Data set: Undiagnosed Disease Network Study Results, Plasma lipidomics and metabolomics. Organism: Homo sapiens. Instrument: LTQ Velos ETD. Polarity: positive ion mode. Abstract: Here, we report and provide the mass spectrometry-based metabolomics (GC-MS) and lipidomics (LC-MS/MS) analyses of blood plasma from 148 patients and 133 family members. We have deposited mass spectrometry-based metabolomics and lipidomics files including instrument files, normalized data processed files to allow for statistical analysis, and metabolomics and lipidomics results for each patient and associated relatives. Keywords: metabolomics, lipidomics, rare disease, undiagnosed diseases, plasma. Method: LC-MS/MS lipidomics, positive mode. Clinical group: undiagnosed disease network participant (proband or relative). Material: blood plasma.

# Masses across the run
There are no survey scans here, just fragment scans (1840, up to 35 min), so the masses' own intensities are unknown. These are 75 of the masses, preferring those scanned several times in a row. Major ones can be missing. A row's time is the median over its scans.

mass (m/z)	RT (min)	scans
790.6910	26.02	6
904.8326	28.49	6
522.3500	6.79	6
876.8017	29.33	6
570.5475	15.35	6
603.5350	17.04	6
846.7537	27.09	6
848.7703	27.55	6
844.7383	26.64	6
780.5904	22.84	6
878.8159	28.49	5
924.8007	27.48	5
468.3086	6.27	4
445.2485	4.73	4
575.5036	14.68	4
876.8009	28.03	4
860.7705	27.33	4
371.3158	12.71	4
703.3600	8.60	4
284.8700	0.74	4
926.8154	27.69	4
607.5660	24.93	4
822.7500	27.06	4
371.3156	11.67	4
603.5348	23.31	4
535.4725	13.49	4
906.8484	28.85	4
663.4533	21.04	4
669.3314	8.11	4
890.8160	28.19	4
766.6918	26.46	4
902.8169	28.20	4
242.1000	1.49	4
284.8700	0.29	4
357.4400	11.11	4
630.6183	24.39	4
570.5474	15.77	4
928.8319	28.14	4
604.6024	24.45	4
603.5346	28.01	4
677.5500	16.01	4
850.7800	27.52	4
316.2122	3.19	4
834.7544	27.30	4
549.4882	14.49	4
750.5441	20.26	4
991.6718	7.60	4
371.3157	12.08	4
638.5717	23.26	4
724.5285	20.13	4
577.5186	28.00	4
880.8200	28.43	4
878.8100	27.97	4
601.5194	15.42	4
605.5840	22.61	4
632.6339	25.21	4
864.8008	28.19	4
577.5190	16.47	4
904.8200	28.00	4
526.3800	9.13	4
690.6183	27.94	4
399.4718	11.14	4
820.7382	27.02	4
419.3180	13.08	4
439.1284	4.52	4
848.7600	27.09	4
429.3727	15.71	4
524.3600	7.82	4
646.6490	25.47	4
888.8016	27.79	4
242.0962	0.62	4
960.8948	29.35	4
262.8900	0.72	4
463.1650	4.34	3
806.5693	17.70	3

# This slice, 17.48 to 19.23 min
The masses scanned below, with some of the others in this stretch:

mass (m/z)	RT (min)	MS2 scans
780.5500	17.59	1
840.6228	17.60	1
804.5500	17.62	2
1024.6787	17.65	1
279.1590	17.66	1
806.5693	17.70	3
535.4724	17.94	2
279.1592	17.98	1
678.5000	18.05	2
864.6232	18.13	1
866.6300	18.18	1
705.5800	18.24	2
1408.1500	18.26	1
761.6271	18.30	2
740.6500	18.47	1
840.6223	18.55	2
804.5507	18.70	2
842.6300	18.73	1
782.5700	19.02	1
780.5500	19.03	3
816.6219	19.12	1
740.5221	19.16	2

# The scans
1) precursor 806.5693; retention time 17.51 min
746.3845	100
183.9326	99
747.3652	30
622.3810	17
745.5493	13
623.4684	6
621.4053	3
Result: Ion formula probably C46H81NO8P+. Much of the strong signal is not assigned to this ion.

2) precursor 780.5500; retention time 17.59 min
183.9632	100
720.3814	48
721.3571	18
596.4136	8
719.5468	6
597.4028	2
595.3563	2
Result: Ion formula probably C44H79NO8P+.

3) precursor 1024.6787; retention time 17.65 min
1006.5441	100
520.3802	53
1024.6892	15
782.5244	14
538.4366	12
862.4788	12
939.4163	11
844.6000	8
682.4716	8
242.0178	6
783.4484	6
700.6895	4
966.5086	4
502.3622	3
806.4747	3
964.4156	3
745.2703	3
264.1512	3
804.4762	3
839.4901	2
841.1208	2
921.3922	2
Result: Ion formula probably C52H98NO18+. A better scan would help confirm this. Much of the strong signal is not assigned to this ion.

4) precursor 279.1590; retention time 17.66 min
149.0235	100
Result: Likely formula C16H22O4 ([M+H]+, ion C16H23O4+). Class: Benzene and substituted derivatives.
Possible structures for C16H22O4 [M+H]+ (probability):
0.27 Dibutyl phthalate, CCCCOC(=O)c1ccccc1C(=O)OCCCC
0.05 Octyl hydrogen phthalate, CCCCCCCCOC(=O)c1ccccc1C(=O)O
0.05 Diisobutyl phthalate, CC(C)COC(=O)c1ccccc1C(=O)OCC(C)C
0.63 none of these
Annotated peaks:
149.0235 C8H5O3+

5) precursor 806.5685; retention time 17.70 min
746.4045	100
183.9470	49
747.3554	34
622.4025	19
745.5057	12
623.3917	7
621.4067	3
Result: Ion formula probably C46H81NO8P+. A better scan would help confirm this. Much of the strong signal is not assigned to this ion.

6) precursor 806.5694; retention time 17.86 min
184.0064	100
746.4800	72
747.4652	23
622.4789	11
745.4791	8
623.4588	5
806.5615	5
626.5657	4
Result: Ion formula probably C46H81NO8P+.

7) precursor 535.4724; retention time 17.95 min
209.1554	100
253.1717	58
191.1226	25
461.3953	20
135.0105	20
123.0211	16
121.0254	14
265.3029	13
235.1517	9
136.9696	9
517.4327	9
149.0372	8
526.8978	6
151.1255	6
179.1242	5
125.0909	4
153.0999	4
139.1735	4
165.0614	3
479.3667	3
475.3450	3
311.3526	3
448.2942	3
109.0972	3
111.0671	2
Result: Composition C34H63O4+; not identified further. A better scan would help confirm this.

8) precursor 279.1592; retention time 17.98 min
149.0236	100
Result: Likely formula C16H22O4 ([M+H]+, ion C16H23O4+). Class: Benzene and substituted derivatives.
Possible structures for C16H22O4 [M+H]+ (probability):
0.27 Dibutyl phthalate, CCCCOC(=O)c1ccccc1C(=O)OCCCC
0.06 Diisobutyl phthalate, CC(C)COC(=O)c1ccccc1C(=O)OCC(C)C
0.05 Octyl hydrogen phthalate, CCCCCCCCOC(=O)c1ccccc1C(=O)O
0.62 none of these
Annotated peaks:
149.0236 C8H5O3+

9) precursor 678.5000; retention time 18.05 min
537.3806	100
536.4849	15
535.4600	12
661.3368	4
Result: Ion formula probably C44H69ClNO2+. A better scan would help confirm this.

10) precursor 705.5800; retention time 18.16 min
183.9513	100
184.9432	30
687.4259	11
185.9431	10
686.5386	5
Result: Ion formula probably C40H82O7P+. A better scan would help confirm this. Much of the strong signal is not assigned to this ion.

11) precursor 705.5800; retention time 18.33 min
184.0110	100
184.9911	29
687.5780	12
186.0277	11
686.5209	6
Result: Ion formula probably C40H82O7P+. A better scan would help confirm this. Much of the strong signal is not assigned to this ion.

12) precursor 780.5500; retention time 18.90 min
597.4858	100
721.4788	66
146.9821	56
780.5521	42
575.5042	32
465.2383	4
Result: Likely formula C42H80NO8P ([M+Na]+, ion C42H80NNaO8P+). Class: Glycerophospholipids.
Annotated peaks:
146.9821 C2H5NaO4P+
575.5042 C37H67O4+
721.4788 C39H71NaO8P+ (C3H9N lost)
780.5521 precursor

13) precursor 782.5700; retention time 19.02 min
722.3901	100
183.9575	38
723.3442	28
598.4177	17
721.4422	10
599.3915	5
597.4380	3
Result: Ion formula probably C44H81NO8P+. A better scan would help confirm this. Much of the strong signal is not assigned to this ion.

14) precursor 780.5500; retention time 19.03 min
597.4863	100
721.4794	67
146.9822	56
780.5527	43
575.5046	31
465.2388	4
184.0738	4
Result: Likely formula C42H80NO8P ([M+Na]+, ion C42H80NNaO8P+). Class: Glycerophospholipids.
Annotated peaks:
146.9822 C2H5NaO4P+
575.5046 C37H67O4+
721.4794 C39H71NaO8P+ (C3H9N lost)
780.5527 precursor

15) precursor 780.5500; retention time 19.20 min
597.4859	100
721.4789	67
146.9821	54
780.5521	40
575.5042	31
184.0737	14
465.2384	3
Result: Likely formula C42H80NO8P ([M+Na]+, ion C42H80NNaO8P+). Class: Glycerophospholipids.
Annotated peaks:
146.9821 C2H5NaO4P+
575.5042 C37H67O4+
721.4789 C39H71NaO8P+ (C3H9N lost)
780.5521 precursor

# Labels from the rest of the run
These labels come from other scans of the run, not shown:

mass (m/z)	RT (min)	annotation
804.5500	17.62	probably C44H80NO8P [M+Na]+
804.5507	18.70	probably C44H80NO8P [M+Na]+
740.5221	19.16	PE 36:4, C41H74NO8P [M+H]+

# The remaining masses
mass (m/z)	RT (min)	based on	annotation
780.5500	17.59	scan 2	tentatively C44H79NO8P+
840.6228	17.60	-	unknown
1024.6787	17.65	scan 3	tentatively C52H98NO18+ (the spectrum may be mixed)
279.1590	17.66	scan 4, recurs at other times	probably C16H22O4 [M+H]+ (perhaps background, or a peak's tail)
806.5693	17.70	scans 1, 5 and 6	tentatively C46H81NO8P+ (the spectrum may be mixed)
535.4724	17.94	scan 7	probably C34H63O4+
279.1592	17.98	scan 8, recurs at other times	probably C16H22O4 [M+H]+ (perhaps background, or a peak's tail)
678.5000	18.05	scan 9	tentatively C44H69ClNO2+
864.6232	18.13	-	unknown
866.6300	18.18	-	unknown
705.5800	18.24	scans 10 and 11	tentatively C40H82O7P+ (the spectrum may be mixed)
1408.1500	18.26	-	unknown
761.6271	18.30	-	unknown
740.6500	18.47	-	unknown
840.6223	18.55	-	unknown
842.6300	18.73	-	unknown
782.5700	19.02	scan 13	tentatively C44H81NO8P+ (the spectrum may be mixed)
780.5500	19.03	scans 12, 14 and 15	probably C42H80NO8P [M+Na]+
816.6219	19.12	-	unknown